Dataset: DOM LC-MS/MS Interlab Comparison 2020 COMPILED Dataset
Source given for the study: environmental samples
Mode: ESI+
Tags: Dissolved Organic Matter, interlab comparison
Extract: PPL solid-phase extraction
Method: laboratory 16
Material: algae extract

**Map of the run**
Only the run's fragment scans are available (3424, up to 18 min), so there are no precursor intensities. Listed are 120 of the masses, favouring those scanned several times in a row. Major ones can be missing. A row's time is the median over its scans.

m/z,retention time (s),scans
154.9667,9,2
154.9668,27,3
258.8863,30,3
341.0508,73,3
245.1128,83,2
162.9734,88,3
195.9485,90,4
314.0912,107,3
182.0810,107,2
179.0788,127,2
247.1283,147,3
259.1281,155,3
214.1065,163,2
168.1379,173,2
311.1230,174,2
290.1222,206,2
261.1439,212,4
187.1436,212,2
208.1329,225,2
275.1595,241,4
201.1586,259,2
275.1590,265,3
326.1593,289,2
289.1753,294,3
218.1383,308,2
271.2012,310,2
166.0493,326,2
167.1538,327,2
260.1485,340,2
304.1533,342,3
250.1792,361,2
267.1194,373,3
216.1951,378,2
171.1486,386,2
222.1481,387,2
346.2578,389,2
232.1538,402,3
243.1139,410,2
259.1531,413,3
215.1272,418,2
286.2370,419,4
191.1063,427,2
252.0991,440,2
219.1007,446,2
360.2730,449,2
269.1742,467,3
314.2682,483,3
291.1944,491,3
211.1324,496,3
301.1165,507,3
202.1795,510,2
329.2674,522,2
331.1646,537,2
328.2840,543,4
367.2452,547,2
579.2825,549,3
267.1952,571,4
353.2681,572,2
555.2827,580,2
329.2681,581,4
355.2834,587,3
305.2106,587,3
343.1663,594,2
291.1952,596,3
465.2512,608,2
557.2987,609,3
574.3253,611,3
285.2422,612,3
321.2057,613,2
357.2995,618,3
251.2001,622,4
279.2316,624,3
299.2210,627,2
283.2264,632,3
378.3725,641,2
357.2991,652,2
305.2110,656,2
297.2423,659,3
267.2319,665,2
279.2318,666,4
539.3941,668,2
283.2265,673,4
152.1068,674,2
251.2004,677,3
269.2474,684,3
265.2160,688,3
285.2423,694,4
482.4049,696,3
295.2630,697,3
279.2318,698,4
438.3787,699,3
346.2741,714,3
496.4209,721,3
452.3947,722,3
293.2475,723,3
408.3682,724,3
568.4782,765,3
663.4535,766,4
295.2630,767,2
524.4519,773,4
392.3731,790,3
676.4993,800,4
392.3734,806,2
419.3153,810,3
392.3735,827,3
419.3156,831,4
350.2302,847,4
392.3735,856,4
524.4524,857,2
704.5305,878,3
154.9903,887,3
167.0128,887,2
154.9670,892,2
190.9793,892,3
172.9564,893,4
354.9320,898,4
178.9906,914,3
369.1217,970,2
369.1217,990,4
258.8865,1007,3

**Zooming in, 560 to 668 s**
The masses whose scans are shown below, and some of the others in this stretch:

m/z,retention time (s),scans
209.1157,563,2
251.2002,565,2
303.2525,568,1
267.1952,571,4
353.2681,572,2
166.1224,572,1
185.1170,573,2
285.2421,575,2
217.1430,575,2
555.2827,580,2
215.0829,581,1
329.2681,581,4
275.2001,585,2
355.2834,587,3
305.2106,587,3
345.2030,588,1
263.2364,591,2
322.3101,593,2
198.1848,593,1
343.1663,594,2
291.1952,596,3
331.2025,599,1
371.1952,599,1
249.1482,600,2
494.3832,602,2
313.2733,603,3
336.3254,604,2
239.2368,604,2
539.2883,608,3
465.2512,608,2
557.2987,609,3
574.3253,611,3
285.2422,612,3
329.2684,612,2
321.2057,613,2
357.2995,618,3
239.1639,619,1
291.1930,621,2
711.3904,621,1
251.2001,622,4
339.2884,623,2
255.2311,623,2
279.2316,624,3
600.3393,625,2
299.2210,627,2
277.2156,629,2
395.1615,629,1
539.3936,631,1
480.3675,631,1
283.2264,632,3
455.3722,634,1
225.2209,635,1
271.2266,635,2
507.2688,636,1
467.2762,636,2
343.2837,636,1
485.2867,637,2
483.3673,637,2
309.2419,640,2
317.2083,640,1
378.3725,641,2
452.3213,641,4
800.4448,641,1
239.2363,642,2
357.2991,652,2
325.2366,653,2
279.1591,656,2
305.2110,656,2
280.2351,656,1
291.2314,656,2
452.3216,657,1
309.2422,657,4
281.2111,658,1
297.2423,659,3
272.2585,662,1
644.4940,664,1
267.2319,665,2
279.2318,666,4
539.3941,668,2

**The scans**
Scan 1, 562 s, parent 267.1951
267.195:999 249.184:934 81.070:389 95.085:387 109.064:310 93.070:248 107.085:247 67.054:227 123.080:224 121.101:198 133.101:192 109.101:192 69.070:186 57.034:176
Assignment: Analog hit: FA 18:3;O | [M+H]+ | delta -28.0313 | -C2H4. That gives C16H26O3 ([M+H]+). Suggests C2H4 fewer (chain two carbons shorter). The formula is firmer than the structure.
Annotated peaks:
  57.034 = C3H5O+
  67.054 = C5H7+
  69.070 = C5H9+
  81.070 = C6H9+
  93.070 = C7H9+
  95.085 = C7H11+
  107.085 = C8H11+
  109.064 = C7H9O+
  109.101 = C8H13+
  121.101 = C9H13+
  123.080 = C8H11O+
  133.101 = C10H13+
  249.184 = C16H25O2+ (loss of H2O)
  267.195 = C16H27O3+ (precursor)

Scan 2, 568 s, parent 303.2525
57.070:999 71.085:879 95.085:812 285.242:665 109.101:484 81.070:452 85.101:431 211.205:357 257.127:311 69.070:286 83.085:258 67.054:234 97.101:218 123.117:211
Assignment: [M+H]+ of C17H34O4. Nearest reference: MG 14:0; the fit is partial.
Annotated peaks:
  57.070 = C4H9+
  67.054 = C5H7+
  69.070 = C5H9+
  71.085 = C5H11+
  81.070 = C6H9+
  83.085 = C6H11+
  85.101 = C6H13+
  95.085 = C7H11+
  97.101 = C7H13+
  109.101 = C8H13+
  123.117 = C9H15+
  211.205 = C14H27O+ (loss of C3H8O3)
  285.242 = C17H33O3+ (loss of H2O)

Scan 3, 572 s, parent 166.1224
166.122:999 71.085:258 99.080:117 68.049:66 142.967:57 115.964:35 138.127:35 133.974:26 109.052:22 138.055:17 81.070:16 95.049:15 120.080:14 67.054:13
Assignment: Ion formula C10H16NO+; adduct and structure open.
Annotated peaks:
  67.054 = C5H7+ (loss of C5H9NO)
  68.049 = C4H6N+ (loss of C6H10O)
  71.085 = C5H11+ (loss of C5H5NO)
  81.070 = C6H9+ (loss of C4H7NO)
  95.049 = C6H7O+ (loss of C4H9N)
  99.080 = C6H11O+ (loss of C4H5N)
  120.080 = C8H10N+ (loss of C2H6O)
  138.127 = C9H16N+ (loss of CO)
  166.122 = C10H16NO+ (precursor)

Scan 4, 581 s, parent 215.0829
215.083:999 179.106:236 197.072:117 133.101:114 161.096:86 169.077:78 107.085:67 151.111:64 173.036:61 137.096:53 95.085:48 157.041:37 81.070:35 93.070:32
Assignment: Likely formula C11H15ClO2 ([M+H]+, ion C11H16ClO2+).
Annotated peaks:
  81.070 = C6H9+
  93.070 = C7H9+
  95.085 = C7H11+
  107.085 = C8H11+
  133.101 = C10H13+ (loss of CH3ClO2)
  137.096 = C9H13O+ (loss of C2H3ClO)
  151.111 = C10H15O+ (loss of CHClO)
  157.041 = C8H10ClO+ (loss of C3H6O)
  161.096 = C11H13O+
  169.077 = C10H14Cl+ (loss of CH2O2)
  173.036 = C8H10ClO2+ (loss of C3H6)
  179.106 = C11H15O2+ (loss of HCl)
  197.072 = C11H14ClO+ (loss of H2O)
  215.083 = C11H16ClO2+ (precursor)

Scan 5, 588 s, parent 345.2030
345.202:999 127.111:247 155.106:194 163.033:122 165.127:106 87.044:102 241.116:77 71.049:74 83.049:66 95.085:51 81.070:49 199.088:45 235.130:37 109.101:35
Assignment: Ion formula C19H30NaO4+; adduct and structure open. Another ion of the same compound would help confirm this.
Annotated peaks:
  71.049 = C4H7O+
  81.070 = C6H9+
  83.049 = C5H7O+
  87.044 = C4H7O2+
  95.085 = C7H11+
  109.101 = C8H13+
  127.111 = C8H15O+
  155.106 = C9H15O2+
  165.127 = C11H17O+
  235.130 = C12H20NaO3+
  345.202 = C19H30NaO4+ (precursor)

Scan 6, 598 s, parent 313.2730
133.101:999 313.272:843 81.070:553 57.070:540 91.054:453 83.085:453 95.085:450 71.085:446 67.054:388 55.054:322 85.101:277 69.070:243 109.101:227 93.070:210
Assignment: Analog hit: MG 22:0 | [M+H-H2O]+ | delta -84.0939 | -C6H12. That gives C19H37O3+. The scaffold is a hypothesis.
Annotated peaks:
  55.054 = C4H7+
  57.070 = C4H9+
  67.054 = C5H7+
  69.070 = C5H9+
  71.085 = C5H11+
  81.070 = C6H9+
  83.085 = C6H11+
  85.101 = C6H13+
  91.054 = C7H7+
  93.070 = C7H9+
  95.085 = C7H11+
  109.101 = C8H13+
  133.101 = C10H13+
  313.272 = C19H37O3+ (precursor)

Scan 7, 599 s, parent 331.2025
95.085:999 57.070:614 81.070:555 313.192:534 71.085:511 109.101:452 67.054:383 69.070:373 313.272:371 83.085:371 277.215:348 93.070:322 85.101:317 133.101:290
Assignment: Ion formula probably C16H31N2O3S+. The call may need more than this one scan.
Annotated peaks:
  57.070 = C4H9+
  67.054 = C5H7+
  69.070 = C5H9+
  71.085 = C5H11+
  81.070 = C6H9+
  83.085 = C6H11+
  85.101 = C6H13+
  93.070 = C7H9+
  95.085 = C7H11+
  109.101 = C8H13+
  133.101 = C10H13+
  313.192 = C16H29N2O2S+ (loss of H2O)

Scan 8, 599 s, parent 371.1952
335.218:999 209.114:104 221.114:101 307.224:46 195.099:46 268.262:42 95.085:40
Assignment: Likely formula C18H33ClO4 ([M+Na]+, ion C18H33ClNaO4+).
Annotated peaks:
  95.085 = C7H11+
  195.099 = C9H16NaO3+
  209.114 = C10H18NaO3+
  221.114 = C11H18NaO3+
  307.224 = C17H32NaO3+ (loss of CHClO)
  335.218 = C18H32NaO4+ (loss of HCl)
Candidates for C18H33ClO4 [M+Na]+, with the chance of each:
  CCCCCC(O)C(Cl)C=CC(O)CCCCCCCC(=O)O (in silico), p=0.05
  CCCCCC(O)C=CC(Cl)C(O)CCCCCCCC(=O)O (in silico), p=0.03
  CCCCCC(Cl)C(O)C=CC(O)CCCCCCCC(=O)O (in silico), p=0.03
  something else, p=0.89

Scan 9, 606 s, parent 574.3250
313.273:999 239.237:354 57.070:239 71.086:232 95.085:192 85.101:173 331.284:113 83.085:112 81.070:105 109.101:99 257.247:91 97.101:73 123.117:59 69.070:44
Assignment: Tentatively the lipid SQMG 16:0 (C25H48O11S, [M+NH4]+).
Annotated peaks:
  57.070 = C4H9+
  69.070 = C5H9+
  71.086 = C5H11+
  81.070 = C6H9+
  83.085 = C6H11+
  85.101 = C6H13+
  95.085 = C7H11+
  97.101 = C7H13+
  109.101 = C8H13+
  123.117 = C9H15+
  239.237 = C16H31O+
  257.247 = C16H33O2+
  313.273 = C19H37O3+
  331.284 = C19H39O4+

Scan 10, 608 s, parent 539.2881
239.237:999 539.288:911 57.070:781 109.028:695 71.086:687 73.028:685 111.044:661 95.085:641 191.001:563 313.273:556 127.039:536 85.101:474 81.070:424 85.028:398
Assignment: Elutes with scan 9, and together they fit one molecule, C25H48O11S, as [M+NH4]+ there and [M+H-H2O]+ here. The ion is then C25H47O10S+.
Annotated peaks:
  57.070 = C4H9+
  71.086 = C5H11+
  73.028 = C3H5O2+
  81.070 = C6H9+
  85.028 = C4H5O2+
  85.101 = C6H13+
  95.085 = C7H11+
  109.028 = C6H5O2+
  111.044 = C6H7O2+
  127.039 = C6H7O3+
  191.001 = C6H7O5S+
  239.237 = C16H31O+
  313.273 = C19H37O3+
  539.288 = C25H47O10S+ (precursor)

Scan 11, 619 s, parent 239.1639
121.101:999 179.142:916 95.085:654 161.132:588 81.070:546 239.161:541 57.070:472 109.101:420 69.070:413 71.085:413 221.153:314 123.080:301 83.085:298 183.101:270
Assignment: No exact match. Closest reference: FA 18:3;O ([M+H]+ 295.2268), shifted by -56.0626 (-C4H8). Ion C14H23O3+, neutral C14H22O3. The formula is firmer than the structure.
Annotated peaks:
  57.070 = C4H9+
  69.070 = C5H9+
  71.085 = C5H11+
  81.070 = C6H9+
  83.085 = C6H11+
  95.085 = C7H11+
  109.101 = C8H13+
  121.101 = C9H13+
  123.080 = C8H11O+
  161.132 = C12H17+ (loss of C2H6O3)
  179.142 = C12H19O+ (loss of C2H4O2)
  221.153 = C14H21O2+ (loss of H2O)
  239.161 = C14H23O3+ (precursor)

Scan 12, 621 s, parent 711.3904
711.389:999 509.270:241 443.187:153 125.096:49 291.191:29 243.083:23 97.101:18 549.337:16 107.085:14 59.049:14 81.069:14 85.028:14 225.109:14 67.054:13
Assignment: Likely formula C35H60O13 ([M+Na]+, ion C35H60NaO13+).
Annotated peaks:
  59.049 = C3H7O+
  67.054 = C5H7+
  81.069 = C6H9+
  85.028 = C4H5O2+
  97.101 = C7H13+
  107.085 = C8H11+
  125.096 = C8H13O+
  225.109 = C10H18NaO4+
  243.083 = C9H16NaO6+
  291.191 = C16H28NaO3+
  443.187 = C19H32NaO10+
  549.337 = C29H50NaO8+
  711.389 = C35H60NaO13+ (precursor)

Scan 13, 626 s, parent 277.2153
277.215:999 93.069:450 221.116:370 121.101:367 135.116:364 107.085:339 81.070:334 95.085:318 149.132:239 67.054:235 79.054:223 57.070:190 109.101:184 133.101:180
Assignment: [M+H]+ of FA 18:4, C18H28O2; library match, given at the level the spectrum supports. The chain is known only by its carbons and double bonds.
Annotated peaks:
  57.070 = C4H9+
  67.054 = C5H7+
  79.054 = C6H7+
  81.070 = C6H9+
  93.069 = C7H9+
  95.085 = C7H11+
  107.085 = C8H11+
  109.101 = C8H13+
  121.101 = C9H13+
  133.101 = C10H13+
  135.116 = C10H15+
  149.132 = C11H17+
  277.215 = C18H29O2+ (precursor)

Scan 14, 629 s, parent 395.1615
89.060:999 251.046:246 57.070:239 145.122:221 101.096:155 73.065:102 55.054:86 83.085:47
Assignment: Likely formula C20H27O6P ([M+H]+, ion C20H28O6P+).
Annotated peaks:
  55.054 = C4H7+
  57.070 = C4H9+
  73.065 = C4H9O+
  83.085 = C6H11+
  89.060 = C4H9O2+
  101.096 = C6H13O+
  145.122 = C8H17O2+
  251.046 = C12H12O4P+
Candidates for C20H27O6P [M+H]+, with the chance of each:
  CCCCOCCOCCOP(=O)(Oc1ccccc1)Oc1ccccc1 (in silico), p=0.20
  something else, p=0.80

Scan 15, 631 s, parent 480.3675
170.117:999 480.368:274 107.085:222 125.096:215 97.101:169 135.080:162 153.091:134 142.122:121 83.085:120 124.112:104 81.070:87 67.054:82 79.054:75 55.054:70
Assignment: Ion formula C28H50NO5+; adduct and structure open.
Annotated peaks:
  55.054 = C4H7+
  67.054 = C5H7+
  79.054 = C6H7+
  81.070 = C6H9+
  83.085 = C6H11+
  97.101 = C7H13+
  107.085 = C8H11+
  124.112 = C8H14N+
  125.096 = C8H13O+
  135.080 = C9H11O+
  142.122 = C8H16NO+
  153.091 = C9H13O2+
  170.117 = C9H16NO2+
  480.368 = C28H50NO5+ (precursor)

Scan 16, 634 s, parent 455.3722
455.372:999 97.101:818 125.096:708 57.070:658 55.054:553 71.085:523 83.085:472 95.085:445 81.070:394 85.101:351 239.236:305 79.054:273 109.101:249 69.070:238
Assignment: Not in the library, but it fragments like Bis(2-ethylhexyl) nonanedioate (CCCCC(CC)COC(=O)CCCCCCCC(=O)OCC(CC)CCCC) offset by +42.0106 = +C2H2O. Formula C27H50O5, [M+H]+. Treat the relationship as a lead only.
Annotated peaks:
  55.054 = C4H7+
  57.070 = C4H9+
  69.070 = C5H9+
  71.085 = C5H11+
  79.054 = C6H7+
  81.070 = C6H9+
  83.085 = C6H11+
  97.101 = C7H13+
  125.096 = C8H13O+
  455.372 = C27H51O5+ (precursor)

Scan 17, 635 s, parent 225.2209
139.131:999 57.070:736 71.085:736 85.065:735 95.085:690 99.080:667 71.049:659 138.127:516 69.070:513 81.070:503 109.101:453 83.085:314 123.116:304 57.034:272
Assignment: Small ions: 123.116 C9H15+, 109.101 C8H13+, 95.085 C7H11+, 83.085 C6H11+, 81.070 C6H9+, 71.085 C5H11+, 69.070 C5H9+, 57.070 C4H9+, 57.034 C3H5O+.

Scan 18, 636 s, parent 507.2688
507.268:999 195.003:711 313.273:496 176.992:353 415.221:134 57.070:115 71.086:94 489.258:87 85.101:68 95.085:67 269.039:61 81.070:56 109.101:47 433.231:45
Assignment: [M+Na]+ of LPG 16:0, C22H45O9P.
Annotated peaks:
  57.070 = C4H9+
  71.086 = C5H11+
  81.070 = C6H9+
  85.101 = C6H13+
  95.085 = C7H11+
  109.101 = C8H13+
  176.992 = C3H7NaO5P+
  195.003 = C3H9NaO6P+
  313.273 = C19H37O3+
  489.258 = C22H43NaO8P+ (loss of H2O)
  507.268 = C22H45NaO9P+ (precursor)

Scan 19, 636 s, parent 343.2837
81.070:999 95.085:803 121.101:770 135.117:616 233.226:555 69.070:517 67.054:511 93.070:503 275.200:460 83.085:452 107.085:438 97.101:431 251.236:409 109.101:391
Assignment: Level 3: related to MG 16:1, with +CH2 (+14.0157 Da). Ion C20H39O4+, neutral C20H38O4. Suggests one more CH2 (methylated form or homolog). The scaffold is a hypothesis.
Annotated peaks:
  67.054 = C5H7+
  69.070 = C5H9+
  81.070 = C6H9+
  83.085 = C6H11+
  93.070 = C7H9+
  95.085 = C7H11+
  97.101 = C7H13+
  107.085 = C8H11+
  109.101 = C8H13+
  121.101 = C9H13+
  135.117 = C10H15+
  233.226 = C17H29+
  251.236 = C17H31O+ (loss of C3H8O3)

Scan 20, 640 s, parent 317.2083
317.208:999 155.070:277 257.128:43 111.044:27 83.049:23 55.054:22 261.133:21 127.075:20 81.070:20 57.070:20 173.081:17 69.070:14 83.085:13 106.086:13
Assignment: Ion formula C18H30NaO3+; adduct and structure open. Another ion of the same compound would help confirm this.
Annotated peaks:
  55.054 = C4H7+
  57.070 = C4H9+
  69.070 = C5H9+
  81.070 = C6H9+
  83.049 = C5H7O+
  83.085 = C6H11+
  111.044 = C6H7O2+
  127.075 = C7H11O2+
  155.070 = C8H11O3+
  317.208 = C18H30NaO3+ (precursor)

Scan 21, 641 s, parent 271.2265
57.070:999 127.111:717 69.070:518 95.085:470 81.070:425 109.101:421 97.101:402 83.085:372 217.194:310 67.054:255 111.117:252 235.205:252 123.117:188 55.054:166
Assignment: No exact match. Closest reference: FA 16:1 ([M+H]+ 255.2319), shifted by +15.9949 (+O). Ion C16H31O3+, neutral C16H30O3. The formula is firmer than the structure.
Annotated peaks:
  55.054 = C4H7+
  57.070 = C4H9+
  67.054 = C5H7+
  69.070 = C5H9+
  81.070 = C6H9+
  83.085 = C6H11+
  95.085 = C7H11+
  97.101 = C7H13+
  109.101 = C8H13+
  111.117 = C8H15+
  123.117 = C9H15+
  127.111 = C8H15O+
  235.205 = C16H27O+ (loss of 2 H2O)

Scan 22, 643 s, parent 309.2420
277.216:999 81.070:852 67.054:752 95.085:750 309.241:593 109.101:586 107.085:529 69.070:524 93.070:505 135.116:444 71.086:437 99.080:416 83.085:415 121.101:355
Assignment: Tentatively the lipid FA 18:3;O methyl ester (C19H32O3, [M+H]+).
Annotated peaks:
  67.054 = C5H7+
  69.070 = C5H9+
  71.086 = C5H11+
  81.070 = C6H9+
  83.085 = C6H11+
  93.070 = C7H9+
  95.085 = C7H11+
  99.080 = C6H11O+
  107.085 = C8H11+
  109.101 = C8H13+
  121.101 = C9H13+
  135.116 = C10H15+
  277.216 = C18H29O2+ (loss of CH4O)
  309.241 = C19H33O3+ (precursor)

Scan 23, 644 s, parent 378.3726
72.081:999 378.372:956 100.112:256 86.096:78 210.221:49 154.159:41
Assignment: Likely formula C25H47NO ([M+H]+, ion C25H48NO+).
Annotated peaks:
  72.081 = C4H10N+
  86.096 = C5H12N+
  100.112 = C6H14N+
  154.159 = C10H20N+
  210.221 = C14H28N+
  378.372 = C25H48NO+ (precursor)

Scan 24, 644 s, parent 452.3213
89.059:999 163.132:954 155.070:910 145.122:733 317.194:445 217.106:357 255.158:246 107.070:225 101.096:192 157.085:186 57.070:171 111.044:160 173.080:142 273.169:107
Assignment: Likely Bis[2-(2-butoxyethoxy)ethyl] hexandioate, CCCCOCCOCCOC(=O)CCCCC(=O)OCCOCCOCCCC (C22H42O8, [M+NH4]+).
Annotated peaks:
  57.070 = C4H9+ (*CCCC)
  89.059 = C4H9O2+
  101.096 = C6H13O+ (*CCOCCCC)
  107.070 = C4H11O3+
  111.044 = C6H7O2+
  145.122 = C8H17O2+ (*CCOCCOCCCC)
  155.070 = C8H11O3+
  157.085 = C8H13O3+
  163.132 = C8H19O3+ (*OCCOCCOCCCC)
  173.080 = C8H13O4+
  217.106 = C10H17O5+
Candidates for C22H42O8 [M+NH4]+, with the chance of each:
  Bis[2-(2-butoxyethoxy)ethyl] hexandioate, CCCCOCCOCCOC(=O)CCCCC(=O)OCCOCCOCCCC, p=0.71
  bis[2-(2-butoxyethoxy)ethyl] 2-propylpropanedioate, CCCCOCCOCCOC(=O)C(CCC)C(=O)OCCOCCOCCCC, p=0.03
  something else, p=0.26

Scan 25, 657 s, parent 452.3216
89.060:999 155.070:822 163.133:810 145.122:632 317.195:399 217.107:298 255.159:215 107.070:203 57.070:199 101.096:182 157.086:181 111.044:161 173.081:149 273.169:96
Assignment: Likely Bis[2-(2-butoxyethoxy)ethyl] hexandioate, CCCCOCCOCCOC(=O)CCCCC(=O)OCCOCCOCCCC (C22H42O8, [M+NH4]+).
Annotated peaks:
  57.070 = C4H9+ (*CCCC)
  89.060 = C4H9O2+
  101.096 = C6H13O+ (*CCOCCCC)
  107.070 = C4H11O3+
  111.044 = C6H7O2+
  145.122 = C8H17O2+ (*CCOCCOCCCC)
  155.070 = C8H11O3+
  157.086 = C8H13O3+
  163.133 = C8H19O3+ (*OCCOCCOCCCC)
  173.081 = C8H13O4+
  217.107 = C10H17O5+
Candidates for C22H42O8 [M+NH4]+, with the chance of each:
  Bis[2-(2-butoxyethoxy)ethyl] hexandioate, CCCCOCCOCCOC(=O)CCCCC(=O)OCCOCCOCCCC, p=0.71
  something else, p=0.29

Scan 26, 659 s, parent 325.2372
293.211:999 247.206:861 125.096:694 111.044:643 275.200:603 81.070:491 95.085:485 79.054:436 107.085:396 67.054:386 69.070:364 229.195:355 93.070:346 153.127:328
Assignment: Tentatively the lipid FA 18:3;O2 methyl ester (C19H32O4, [M+H]+).
Annotated peaks:
  67.054 = C5H7+
  69.070 = C5H9+
  79.054 = C6H7+
  81.070 = C6H9+
  93.070 = C7H9+
  95.085 = C7H11+
  107.085 = C8H11+
  111.044 = C6H7O2+
  125.096 = C8H13O+
  153.127 = C10H17O+
  229.195 = C17H25+
  247.206 = C17H27O+ (loss of C2H6O3)
  275.200 = C18H27O2+
  293.211 = C18H29O3+ (loss of CH4O)

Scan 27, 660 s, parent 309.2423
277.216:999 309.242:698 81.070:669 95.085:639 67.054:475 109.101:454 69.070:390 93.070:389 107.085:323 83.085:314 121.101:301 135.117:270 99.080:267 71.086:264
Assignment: Tentatively the lipid FA 18:3;O methyl ester (C19H32O3, [M+H]+).
Annotated peaks:
  67.054 = C5H7+
  69.070 = C5H9+
  71.086 = C5H11+
  81.070 = C6H9+
  83.085 = C6H11+
  93.070 = C7H9+
  95.085 = C7H11+
  99.080 = C6H11O+
  107.085 = C8H11+
  109.101 = C8H13+
  121.101 = C9H13+
  135.117 = C10H15+
  277.216 = C18H29O2+ (loss of CH4O)
  309.242 = C19H33O3+ (precursor)

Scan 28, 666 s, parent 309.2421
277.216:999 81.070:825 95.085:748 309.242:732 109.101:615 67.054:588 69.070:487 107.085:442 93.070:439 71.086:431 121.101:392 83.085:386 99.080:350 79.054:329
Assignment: Tentatively the lipid FA 18:3;O methyl ester (C19H32O3, [M+H]+).
Annotated peaks:
  67.054 = C5H7+
  69.070 = C5H9+
  71.086 = C5H11+
  79.054 = C6H7+
  81.070 = C6H9+
  83.085 = C6H11+
  93.070 = C7H9+
  95.085 = C7H11+
  99.080 = C6H11O+
  107.085 = C8H11+
  109.101 = C8H13+
  121.101 = C9H13+
  277.216 = C18H29O2+ (loss of CH4O)
  309.242 = C19H33O3+ (precursor)

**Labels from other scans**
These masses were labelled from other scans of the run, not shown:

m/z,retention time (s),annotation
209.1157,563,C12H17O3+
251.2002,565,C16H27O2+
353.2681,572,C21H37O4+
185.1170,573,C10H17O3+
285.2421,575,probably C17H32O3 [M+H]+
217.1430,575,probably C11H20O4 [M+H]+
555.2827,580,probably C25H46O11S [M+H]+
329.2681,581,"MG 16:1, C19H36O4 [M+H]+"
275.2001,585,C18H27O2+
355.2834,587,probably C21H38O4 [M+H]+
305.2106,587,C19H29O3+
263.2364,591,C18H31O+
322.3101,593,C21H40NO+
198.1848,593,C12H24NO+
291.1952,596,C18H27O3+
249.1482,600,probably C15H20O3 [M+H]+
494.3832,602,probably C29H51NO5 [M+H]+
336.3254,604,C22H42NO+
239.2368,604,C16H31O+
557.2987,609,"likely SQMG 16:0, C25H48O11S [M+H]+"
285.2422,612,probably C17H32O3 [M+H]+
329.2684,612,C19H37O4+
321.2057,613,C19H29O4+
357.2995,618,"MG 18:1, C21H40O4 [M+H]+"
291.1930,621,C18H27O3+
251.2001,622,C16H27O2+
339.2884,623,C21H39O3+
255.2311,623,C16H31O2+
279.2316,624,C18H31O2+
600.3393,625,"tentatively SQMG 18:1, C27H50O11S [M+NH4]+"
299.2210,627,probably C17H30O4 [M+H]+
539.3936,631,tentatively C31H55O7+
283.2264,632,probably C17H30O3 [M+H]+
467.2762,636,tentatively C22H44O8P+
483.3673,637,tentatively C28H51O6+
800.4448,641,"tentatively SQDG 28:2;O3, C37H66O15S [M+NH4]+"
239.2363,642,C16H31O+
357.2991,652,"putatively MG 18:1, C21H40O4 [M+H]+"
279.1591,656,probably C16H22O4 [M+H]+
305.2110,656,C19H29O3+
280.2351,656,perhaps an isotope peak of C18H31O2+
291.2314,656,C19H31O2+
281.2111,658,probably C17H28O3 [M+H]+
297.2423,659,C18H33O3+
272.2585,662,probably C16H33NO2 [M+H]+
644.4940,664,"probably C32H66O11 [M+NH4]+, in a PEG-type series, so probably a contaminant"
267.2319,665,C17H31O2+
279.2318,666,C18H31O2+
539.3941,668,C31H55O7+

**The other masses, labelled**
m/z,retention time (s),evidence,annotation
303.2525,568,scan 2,"tentatively MG 14:0 or an isomer, C17H34O4 [M+H]+"
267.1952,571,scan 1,probably C16H26O3 [M+H]+
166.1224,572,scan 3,C10H16NO+
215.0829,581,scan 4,probably C11H15ClO2 [M+H]+
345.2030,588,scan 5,probably C19H30NaO4+
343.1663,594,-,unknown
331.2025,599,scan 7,tentatively C16H31N2O3S+
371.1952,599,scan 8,probably C18H33ClO4 [M+Na]+
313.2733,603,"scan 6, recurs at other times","C19H37O3+ (perhaps background, or a peak's tail)"
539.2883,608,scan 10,probably C25H47O10S+
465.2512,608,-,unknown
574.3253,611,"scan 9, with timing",probably [M+NH4]+ of the molecule that gives 557.2987 (likely SQMG 16:0)
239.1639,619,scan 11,probably C14H22O3 [M+H]+
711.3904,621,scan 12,probably C35H60O13 [M+Na]+
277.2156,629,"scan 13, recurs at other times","putatively FA 18:4, C18H28O2 [M+H]+ (perhaps background, or a peak's tail)"
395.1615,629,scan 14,probably C20H27O6P [M+H]+
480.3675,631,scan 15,C28H50NO5+
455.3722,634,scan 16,probably C27H50O5 [M+H]+
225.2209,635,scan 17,unknown
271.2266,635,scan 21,probably C16H30O3 [M+H]+
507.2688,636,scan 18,"LPG 16:0, C22H45O9P [M+Na]+"
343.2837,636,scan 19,C20H39O4+
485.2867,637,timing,probably [M+H]+ of the molecule that gives 507.2688 (LPG 16:0)
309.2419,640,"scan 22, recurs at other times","tentatively FA 18:3;O methyl ester, C19H32O3 [M+H]+ (perhaps background, or a peak's tail)"
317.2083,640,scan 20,probably C18H30NaO3+
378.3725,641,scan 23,probably C25H47NO [M+H]+
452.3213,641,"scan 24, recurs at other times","likely Bis[2-(2-butoxyethoxy)ethyl] hexandioate, C22H42O8 [M+NH4]+, usually a lab contaminant (perhaps background, or a peak's tail)"
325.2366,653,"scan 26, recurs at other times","tentatively FA 18:3;O2 methyl ester, C19H32O4 [M+H]+ (perhaps background, or a peak's tail)"
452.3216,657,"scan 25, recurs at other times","likely Bis[2-(2-butoxyethoxy)ethyl] hexandioate, C22H42O8 [M+NH4]+, usually a lab contaminant (perhaps background, or a peak's tail)"
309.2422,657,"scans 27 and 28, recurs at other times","tentatively FA 18:3;O methyl ester, C19H32O3 [M+H]+ (perhaps background, or a peak's tail)"

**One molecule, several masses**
- At 609 s, 2 masses probably come from one molecule, likely SQMG 16:0 (C25H48O11S): 557.2987 [M+H]+ and 574.3253 [M+NH4]+.
- At 636 s, 2 masses probably come from one molecule, LPG 16:0 (C22H45O9P): 507.2688 [M+Na]+ and 485.2867 [M+H]+.